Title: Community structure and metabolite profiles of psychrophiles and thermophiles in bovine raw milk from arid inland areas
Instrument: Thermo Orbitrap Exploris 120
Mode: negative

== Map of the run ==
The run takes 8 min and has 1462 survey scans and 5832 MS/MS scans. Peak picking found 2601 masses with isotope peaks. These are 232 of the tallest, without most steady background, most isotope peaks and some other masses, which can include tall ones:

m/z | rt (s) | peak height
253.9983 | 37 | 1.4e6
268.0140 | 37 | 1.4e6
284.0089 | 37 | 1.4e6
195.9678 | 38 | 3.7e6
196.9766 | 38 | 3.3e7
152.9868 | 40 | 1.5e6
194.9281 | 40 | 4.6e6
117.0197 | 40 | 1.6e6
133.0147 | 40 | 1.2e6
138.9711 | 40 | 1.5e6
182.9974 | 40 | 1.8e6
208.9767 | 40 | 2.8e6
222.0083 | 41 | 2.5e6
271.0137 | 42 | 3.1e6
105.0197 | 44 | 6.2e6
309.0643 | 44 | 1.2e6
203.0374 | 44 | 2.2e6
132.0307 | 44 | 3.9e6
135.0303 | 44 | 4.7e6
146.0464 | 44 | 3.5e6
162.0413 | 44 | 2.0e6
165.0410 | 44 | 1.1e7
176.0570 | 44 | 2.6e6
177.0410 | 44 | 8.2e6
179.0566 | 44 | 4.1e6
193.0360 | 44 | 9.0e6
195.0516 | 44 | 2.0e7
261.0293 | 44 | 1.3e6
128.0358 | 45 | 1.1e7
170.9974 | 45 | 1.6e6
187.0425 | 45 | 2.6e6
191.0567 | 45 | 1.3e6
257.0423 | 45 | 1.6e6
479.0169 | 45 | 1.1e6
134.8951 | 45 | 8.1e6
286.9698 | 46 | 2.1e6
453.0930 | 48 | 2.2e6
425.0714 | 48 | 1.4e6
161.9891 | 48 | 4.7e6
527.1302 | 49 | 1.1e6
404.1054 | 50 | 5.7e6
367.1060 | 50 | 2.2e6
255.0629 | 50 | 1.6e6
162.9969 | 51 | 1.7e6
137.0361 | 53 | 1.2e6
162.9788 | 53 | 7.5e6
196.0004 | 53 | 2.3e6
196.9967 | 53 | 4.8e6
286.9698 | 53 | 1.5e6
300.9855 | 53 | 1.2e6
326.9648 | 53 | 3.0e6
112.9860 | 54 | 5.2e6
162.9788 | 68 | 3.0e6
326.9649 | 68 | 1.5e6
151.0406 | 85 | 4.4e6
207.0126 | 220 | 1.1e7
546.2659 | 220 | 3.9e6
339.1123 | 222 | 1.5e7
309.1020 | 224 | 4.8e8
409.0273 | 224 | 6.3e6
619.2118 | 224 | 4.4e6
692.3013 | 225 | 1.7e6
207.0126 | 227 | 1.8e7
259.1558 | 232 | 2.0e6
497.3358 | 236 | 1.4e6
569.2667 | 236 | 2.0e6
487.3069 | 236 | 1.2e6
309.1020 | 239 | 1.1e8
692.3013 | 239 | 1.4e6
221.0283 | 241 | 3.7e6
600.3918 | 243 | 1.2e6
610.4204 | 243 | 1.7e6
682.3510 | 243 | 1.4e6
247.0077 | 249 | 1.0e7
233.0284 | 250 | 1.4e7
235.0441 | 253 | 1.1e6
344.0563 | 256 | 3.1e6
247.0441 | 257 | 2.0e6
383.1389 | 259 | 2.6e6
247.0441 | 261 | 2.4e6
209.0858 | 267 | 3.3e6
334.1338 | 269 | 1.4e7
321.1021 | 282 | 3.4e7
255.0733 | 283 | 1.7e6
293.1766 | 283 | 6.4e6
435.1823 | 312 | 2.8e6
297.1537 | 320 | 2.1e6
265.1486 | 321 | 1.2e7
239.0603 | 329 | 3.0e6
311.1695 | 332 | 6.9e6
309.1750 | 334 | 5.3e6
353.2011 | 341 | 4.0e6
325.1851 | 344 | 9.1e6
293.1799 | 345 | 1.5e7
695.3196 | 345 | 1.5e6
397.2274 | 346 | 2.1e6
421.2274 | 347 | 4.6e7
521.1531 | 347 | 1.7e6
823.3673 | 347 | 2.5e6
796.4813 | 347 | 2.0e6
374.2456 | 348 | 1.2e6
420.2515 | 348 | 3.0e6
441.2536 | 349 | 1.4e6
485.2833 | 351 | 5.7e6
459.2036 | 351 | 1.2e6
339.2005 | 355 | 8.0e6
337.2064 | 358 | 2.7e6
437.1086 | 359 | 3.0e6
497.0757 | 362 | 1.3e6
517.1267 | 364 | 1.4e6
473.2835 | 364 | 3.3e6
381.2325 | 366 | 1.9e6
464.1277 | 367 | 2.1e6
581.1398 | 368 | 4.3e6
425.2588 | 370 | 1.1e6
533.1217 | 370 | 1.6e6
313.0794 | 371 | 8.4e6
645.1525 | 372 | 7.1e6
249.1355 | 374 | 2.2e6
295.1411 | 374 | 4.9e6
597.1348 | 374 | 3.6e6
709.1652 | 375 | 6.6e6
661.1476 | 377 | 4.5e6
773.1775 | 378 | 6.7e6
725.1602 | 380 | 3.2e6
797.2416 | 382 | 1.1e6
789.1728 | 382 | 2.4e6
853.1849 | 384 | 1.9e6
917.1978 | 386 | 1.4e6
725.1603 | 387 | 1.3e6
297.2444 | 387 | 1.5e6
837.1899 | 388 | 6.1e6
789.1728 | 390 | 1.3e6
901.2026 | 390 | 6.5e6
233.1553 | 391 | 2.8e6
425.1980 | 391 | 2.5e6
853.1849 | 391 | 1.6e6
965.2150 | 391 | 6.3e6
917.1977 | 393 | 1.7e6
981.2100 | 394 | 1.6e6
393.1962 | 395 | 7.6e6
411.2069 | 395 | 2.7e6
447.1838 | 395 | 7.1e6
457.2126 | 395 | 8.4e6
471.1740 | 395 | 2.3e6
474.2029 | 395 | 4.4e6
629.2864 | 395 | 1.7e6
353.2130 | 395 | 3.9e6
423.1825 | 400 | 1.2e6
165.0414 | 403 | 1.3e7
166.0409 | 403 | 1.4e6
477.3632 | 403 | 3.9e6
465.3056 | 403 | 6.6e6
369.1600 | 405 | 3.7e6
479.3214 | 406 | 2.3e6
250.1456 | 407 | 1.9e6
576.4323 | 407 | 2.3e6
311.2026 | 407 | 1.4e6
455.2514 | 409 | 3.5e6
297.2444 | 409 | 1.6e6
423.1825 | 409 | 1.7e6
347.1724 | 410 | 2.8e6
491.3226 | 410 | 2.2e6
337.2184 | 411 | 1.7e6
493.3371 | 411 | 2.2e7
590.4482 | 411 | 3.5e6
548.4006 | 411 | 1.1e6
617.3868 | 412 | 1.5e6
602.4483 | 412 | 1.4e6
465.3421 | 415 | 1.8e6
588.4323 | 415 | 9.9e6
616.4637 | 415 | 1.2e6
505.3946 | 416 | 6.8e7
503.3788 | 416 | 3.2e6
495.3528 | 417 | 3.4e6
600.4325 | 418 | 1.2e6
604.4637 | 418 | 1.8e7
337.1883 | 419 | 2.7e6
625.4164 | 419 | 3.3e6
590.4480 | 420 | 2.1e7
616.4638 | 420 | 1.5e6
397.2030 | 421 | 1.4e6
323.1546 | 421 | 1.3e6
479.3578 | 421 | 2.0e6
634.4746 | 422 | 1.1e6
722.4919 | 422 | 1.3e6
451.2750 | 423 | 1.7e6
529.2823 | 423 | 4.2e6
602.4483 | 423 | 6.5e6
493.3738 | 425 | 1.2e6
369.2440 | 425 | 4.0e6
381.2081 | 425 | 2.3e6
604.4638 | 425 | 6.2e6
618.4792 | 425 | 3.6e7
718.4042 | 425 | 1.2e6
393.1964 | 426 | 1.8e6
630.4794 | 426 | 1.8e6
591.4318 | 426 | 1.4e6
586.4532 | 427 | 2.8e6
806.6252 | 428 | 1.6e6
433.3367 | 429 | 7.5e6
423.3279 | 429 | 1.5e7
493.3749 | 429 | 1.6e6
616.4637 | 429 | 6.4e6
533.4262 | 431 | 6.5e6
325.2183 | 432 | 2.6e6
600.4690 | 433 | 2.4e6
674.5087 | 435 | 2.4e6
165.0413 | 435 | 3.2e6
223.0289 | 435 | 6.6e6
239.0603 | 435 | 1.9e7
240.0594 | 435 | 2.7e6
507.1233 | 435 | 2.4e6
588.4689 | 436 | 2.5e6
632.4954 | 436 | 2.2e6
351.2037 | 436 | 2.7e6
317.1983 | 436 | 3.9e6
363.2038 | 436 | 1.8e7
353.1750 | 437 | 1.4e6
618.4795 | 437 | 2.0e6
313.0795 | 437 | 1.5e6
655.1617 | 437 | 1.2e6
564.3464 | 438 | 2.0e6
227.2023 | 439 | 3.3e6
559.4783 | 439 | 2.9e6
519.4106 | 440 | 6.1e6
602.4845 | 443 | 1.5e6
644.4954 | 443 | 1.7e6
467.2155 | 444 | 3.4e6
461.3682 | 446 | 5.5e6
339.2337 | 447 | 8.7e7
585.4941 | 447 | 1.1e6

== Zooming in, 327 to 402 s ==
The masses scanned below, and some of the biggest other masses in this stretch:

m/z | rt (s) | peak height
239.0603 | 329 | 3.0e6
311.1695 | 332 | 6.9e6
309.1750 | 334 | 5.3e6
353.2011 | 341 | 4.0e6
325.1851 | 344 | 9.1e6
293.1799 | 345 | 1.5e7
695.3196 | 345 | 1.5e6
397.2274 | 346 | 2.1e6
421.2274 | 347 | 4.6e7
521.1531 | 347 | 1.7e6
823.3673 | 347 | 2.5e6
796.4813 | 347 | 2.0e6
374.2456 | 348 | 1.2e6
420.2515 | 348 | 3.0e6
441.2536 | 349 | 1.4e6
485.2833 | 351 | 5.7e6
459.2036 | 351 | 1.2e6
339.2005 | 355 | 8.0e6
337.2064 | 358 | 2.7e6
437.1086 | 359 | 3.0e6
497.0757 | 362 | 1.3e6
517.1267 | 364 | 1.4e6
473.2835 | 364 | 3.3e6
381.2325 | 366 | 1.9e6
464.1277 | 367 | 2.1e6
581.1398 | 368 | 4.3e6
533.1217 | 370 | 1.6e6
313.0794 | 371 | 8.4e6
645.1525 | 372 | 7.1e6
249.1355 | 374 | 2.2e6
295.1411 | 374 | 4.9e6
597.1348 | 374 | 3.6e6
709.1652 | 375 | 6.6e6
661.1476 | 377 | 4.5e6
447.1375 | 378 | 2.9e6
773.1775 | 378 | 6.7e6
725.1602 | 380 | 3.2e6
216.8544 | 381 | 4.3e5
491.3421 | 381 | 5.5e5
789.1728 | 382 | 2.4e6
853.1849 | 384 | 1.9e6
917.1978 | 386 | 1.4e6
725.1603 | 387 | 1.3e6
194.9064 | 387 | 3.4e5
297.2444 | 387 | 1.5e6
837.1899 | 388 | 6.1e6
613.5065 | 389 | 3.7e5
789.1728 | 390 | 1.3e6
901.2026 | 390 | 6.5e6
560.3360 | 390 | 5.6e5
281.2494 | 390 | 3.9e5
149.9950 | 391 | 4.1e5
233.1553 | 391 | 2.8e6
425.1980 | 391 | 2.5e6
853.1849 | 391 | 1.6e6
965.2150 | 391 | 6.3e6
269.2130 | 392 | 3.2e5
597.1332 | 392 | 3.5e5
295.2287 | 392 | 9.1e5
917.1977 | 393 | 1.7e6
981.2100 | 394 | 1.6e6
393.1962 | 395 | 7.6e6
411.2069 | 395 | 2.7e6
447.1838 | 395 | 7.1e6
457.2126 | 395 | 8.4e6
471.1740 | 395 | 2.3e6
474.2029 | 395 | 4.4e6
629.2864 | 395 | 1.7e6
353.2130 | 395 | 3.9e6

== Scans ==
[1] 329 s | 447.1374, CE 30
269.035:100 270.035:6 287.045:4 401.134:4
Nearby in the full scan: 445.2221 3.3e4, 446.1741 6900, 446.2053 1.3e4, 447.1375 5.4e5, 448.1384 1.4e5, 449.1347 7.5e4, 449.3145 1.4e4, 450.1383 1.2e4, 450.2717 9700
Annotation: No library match. Tentative formulas, best first: C16H23N4O11- 0.66.

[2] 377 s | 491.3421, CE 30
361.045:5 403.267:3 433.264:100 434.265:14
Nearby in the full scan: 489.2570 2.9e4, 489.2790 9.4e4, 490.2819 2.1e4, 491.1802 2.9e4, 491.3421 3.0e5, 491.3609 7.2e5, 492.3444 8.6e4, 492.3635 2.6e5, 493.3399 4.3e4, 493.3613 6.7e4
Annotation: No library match. Tentative formulas, best first: C26H51O6S- 0.22. The spectrum may be mixed.

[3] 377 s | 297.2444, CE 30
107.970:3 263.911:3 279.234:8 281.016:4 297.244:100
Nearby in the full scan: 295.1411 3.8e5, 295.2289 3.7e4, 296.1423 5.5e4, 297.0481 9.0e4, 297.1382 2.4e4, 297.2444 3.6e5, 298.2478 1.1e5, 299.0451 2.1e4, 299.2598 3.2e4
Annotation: Ion C18H33O3-, likely [M-H]- of C18H34O3; structure open.

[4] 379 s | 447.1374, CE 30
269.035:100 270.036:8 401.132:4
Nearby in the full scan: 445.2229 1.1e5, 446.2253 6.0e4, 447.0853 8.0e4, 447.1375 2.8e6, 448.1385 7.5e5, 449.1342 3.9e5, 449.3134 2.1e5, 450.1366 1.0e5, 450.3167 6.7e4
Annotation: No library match. Tentative formulas, best first: C25H20FN2O5- 0.11; C19H28ClN2O6S- 0.10.

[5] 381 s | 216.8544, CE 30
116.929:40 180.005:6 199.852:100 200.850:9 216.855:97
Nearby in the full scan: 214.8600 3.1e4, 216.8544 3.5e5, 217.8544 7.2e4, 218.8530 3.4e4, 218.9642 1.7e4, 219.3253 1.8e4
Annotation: Reads as inorganic or metal-containing ion.

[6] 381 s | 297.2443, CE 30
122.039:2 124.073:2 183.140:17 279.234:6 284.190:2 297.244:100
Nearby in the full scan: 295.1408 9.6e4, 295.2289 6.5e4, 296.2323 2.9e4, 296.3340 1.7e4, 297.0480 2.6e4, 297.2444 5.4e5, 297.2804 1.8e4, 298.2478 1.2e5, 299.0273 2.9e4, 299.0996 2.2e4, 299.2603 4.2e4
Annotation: Likely the lipid FA 18:1;O (C18H34O3, [M-H]-).
Peak formulas, by exact mass: m/z 297.244 C18H33O3- (precursor); m/z 279.234 C18H31O2- loss of H2O; m/z 183.140 C11H19O2-

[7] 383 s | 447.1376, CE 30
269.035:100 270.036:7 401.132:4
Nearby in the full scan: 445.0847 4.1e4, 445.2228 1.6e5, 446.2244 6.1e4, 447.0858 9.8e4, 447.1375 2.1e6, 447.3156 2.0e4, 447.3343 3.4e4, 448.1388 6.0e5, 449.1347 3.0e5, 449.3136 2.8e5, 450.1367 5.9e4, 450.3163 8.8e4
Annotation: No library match. Tentative formulas, best first: C25H20FN2O5- 0.52.

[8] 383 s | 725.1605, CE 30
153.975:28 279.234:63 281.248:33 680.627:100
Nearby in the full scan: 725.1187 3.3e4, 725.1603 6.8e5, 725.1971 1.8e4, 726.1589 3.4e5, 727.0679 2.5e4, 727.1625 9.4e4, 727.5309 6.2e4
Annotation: Tentative composition C31H33O20-. This scan alone may not settle the call.

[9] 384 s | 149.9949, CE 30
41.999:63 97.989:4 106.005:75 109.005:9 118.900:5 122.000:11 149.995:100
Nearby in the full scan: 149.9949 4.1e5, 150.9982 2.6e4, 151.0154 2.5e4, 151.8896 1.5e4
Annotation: Ion C5N3O3-, likely [M-H]- of C5HN3O3; structure open.
Peak formulas, by exact mass: m/z 149.995 C5N3O3- (precursor); m/z 122.000 C4N3O2- loss of CO; m/z 106.005 C4N3O- loss of CO2
Ranked candidates for C5HN3O3 [M-H]-: [1,3]oxazolo[5,4-d]pyrimidine-2,5-dione, O=C1N=CC2=NC(=O)OC2=N1 16%; pyrrolo[3,4-d]imidazole-2,4,6-trione, O=c1nc2c(=O)[nH]c(=O)c-2n1 6%; other 78%

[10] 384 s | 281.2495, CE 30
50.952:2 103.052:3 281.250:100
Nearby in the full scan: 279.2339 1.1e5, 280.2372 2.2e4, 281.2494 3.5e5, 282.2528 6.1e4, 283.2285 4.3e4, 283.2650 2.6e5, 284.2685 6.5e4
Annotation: The ion is C18H33O2-. This scan alone may not settle the call.

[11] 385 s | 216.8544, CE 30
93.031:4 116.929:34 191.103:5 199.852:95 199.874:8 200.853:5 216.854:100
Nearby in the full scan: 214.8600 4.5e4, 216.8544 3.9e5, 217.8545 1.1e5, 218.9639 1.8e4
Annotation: Reads as inorganic or metal-containing ion.

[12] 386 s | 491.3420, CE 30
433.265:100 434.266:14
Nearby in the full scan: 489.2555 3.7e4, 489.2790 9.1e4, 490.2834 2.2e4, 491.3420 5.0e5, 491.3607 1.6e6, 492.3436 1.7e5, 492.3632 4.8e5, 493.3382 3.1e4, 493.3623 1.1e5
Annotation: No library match. Tentative formulas, best first: C26H51O6S- 0.30. The spectrum may be mixed.

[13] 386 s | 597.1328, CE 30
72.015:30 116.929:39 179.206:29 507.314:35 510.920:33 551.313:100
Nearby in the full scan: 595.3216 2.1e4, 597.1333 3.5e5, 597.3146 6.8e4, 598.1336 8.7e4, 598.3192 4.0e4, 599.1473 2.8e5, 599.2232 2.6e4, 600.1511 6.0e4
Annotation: The ion is C34H26ClO8-. Another ion of the same compound would help confirm this. Much of the strong signal is not assigned to this ion.

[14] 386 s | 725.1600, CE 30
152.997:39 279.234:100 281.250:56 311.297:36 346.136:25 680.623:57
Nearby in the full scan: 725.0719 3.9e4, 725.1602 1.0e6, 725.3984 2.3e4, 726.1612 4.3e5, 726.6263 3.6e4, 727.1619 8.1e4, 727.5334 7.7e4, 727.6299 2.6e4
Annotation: Tentative composition C31H33O20-. This scan alone may not settle the call.

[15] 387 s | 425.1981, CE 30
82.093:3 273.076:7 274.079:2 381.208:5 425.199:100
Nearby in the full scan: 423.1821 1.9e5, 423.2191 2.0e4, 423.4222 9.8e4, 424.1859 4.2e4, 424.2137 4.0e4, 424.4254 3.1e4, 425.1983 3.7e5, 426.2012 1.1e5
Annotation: Tentative composition C25H29O6-.

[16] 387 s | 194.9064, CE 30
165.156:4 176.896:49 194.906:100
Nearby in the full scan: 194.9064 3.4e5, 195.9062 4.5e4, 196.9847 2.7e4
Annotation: Reads as inorganic or metal-containing ion. This scan alone may not settle the call.

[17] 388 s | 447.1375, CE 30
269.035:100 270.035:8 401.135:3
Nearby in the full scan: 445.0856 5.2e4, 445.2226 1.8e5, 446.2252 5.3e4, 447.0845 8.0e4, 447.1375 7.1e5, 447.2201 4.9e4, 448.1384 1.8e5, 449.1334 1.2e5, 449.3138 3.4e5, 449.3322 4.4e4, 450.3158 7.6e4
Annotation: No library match. Tentative formulas, best first: C16H23N4O11- 0.68.

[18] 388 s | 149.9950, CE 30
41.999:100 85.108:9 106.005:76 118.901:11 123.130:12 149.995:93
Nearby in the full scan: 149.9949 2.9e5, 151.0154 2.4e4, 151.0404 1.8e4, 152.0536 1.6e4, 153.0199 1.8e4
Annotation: Ion C5N3O3-, likely [M-H]- of C5HN3O3; structure open.

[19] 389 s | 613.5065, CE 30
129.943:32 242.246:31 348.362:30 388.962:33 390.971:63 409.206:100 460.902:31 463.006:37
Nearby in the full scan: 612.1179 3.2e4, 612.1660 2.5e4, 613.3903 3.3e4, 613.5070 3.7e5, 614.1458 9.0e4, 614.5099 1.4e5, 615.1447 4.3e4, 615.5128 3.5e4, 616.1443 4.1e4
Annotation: Tentative composition C36H69O7-. Much of the strong signal is not assigned to this ion.

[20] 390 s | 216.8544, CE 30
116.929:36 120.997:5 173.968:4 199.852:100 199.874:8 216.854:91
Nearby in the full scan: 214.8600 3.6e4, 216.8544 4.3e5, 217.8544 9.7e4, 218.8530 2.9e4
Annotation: Reads as inorganic or metal-containing ion.

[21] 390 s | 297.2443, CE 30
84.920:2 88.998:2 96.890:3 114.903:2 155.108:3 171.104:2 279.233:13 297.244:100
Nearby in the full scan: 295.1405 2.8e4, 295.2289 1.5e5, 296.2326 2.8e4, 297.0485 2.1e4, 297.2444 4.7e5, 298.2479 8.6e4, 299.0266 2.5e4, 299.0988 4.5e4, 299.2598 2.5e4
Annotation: The ion is C18H33O3-. This scan alone may not settle the call.

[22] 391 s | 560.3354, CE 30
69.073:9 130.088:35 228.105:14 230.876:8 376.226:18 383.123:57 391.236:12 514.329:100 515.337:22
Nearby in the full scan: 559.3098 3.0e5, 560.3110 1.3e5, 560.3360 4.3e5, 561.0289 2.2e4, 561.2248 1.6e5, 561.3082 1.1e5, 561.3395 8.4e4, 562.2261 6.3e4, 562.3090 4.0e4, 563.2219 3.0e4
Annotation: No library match. No confident formula. Precursor loses CH2O2 to 514.329.

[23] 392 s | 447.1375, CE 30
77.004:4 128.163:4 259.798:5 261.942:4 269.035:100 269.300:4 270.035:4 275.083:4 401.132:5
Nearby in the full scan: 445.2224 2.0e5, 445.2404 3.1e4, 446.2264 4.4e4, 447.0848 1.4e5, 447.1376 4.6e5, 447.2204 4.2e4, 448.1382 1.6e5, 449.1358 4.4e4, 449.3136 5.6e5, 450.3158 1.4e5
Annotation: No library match. Tentative formulas, best first: C25H20FN2O5- 0.50.

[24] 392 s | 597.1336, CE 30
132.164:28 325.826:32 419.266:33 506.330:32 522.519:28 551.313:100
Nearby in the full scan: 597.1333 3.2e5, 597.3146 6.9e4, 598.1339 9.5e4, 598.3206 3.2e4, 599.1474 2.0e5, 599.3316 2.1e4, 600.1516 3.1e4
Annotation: Tentative composition C34H26ClO8-. Another ion of the same compound would help confirm this. Much of the strong signal is not assigned to this ion.

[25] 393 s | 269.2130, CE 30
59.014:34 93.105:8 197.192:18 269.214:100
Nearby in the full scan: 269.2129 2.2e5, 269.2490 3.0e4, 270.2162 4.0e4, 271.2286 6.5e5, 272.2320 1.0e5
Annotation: The ion is C16H29O3-.
Peak formulas, by exact mass: m/z 269.214 C16H29O3- (precursor); m/z 197.192 C13H25O- loss of C3H4O2; m/z 59.014 C2H3O2-

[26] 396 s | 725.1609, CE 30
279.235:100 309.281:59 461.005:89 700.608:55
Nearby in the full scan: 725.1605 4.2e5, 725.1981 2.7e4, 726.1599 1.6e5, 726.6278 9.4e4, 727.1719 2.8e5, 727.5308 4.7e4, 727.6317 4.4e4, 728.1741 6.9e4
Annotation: Tentative composition C31H33O20-. This scan alone may not settle the call.

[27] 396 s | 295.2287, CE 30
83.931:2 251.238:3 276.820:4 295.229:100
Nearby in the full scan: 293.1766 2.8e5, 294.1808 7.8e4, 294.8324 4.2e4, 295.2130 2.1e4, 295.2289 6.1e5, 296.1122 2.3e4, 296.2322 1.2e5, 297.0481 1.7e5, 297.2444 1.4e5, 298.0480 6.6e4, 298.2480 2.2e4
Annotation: Ion C18H31O3-, likely [M-H]- of C18H32O3; structure open.

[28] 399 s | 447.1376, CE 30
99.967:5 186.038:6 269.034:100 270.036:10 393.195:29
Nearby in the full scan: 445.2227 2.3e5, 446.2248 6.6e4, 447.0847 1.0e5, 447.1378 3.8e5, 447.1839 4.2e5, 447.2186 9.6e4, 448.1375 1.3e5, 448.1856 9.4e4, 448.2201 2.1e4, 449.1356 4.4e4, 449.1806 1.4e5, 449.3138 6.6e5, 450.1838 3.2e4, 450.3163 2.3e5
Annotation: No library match. Tentative formulas, best first: C16H23N4O11- 0.16. The spectrum may be mixed.

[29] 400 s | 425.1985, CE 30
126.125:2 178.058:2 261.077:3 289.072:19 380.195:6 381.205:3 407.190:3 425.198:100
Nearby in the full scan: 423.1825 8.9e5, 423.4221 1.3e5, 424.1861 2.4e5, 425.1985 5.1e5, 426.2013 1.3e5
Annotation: Tentative composition C25H29O6-.
Peak formulas, by exact mass: m/z 425.198 C25H29O6- (precursor); m/z 289.072 C15H13O6-; m/z 261.077 C14H13O5-
Ranked candidates for C25H30O6 [M-H]-: Broussoflavan A, CC(C)=CCc1c(C2CCc3ccc(O)cc3O2)cc2c(c1O)OC(C)(C)C(O)C2O 22%; other 78%

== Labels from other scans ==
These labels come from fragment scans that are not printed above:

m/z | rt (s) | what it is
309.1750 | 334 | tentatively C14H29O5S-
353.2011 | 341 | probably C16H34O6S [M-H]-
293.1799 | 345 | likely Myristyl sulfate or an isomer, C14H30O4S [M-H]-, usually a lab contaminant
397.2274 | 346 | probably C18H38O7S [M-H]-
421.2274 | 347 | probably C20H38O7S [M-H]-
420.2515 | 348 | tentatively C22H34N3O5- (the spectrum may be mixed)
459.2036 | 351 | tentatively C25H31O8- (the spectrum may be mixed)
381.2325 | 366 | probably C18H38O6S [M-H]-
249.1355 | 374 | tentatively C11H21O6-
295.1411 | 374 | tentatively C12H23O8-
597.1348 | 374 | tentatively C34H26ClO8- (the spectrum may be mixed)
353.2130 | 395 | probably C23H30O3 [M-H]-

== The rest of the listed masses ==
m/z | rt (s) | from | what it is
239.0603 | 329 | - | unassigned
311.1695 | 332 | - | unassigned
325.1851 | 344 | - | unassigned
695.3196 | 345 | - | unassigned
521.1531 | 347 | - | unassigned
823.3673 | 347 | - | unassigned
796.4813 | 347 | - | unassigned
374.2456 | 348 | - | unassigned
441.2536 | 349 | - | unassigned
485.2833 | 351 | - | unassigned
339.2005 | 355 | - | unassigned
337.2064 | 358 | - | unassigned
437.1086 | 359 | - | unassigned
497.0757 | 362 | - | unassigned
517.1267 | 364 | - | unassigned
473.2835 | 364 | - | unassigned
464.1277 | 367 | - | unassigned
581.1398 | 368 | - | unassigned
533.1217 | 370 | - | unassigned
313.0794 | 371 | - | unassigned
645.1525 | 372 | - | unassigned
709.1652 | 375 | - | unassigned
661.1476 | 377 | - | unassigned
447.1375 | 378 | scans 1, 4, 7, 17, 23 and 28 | unassigned
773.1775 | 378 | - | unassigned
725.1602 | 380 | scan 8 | tentatively C31H33O20-
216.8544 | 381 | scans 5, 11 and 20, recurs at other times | probably an inorganic or metal-containing ion (perhaps background, or a peak's tail)
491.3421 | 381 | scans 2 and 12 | unassigned
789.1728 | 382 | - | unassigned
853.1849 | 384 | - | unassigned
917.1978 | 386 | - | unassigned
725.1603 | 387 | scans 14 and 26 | tentatively C31H33O20-
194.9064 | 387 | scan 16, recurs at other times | probably an inorganic or metal-containing ion (perhaps background, or a peak's tail)
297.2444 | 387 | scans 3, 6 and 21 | likely FA 18:1;O, C18H34O3 [M-H]-
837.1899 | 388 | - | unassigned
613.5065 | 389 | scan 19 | tentatively C36H69O7- (the spectrum may be mixed)
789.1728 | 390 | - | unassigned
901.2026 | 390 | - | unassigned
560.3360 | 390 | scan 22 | unassigned
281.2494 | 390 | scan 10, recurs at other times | probably C18H33O2- (perhaps background, or a peak's tail)
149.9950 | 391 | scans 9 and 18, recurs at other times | probably C5HN3O3 [M-H]- (perhaps background, or a peak's tail)
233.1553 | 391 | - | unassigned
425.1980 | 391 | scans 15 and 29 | tentatively C25H29O6-
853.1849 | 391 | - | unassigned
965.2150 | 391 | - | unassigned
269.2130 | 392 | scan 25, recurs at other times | C16H29O3- (perhaps background, or a peak's tail)
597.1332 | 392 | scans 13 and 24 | probably C34H26ClO8- (the spectrum may be mixed)
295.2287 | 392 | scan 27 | probably C18H32O3 [M-H]-
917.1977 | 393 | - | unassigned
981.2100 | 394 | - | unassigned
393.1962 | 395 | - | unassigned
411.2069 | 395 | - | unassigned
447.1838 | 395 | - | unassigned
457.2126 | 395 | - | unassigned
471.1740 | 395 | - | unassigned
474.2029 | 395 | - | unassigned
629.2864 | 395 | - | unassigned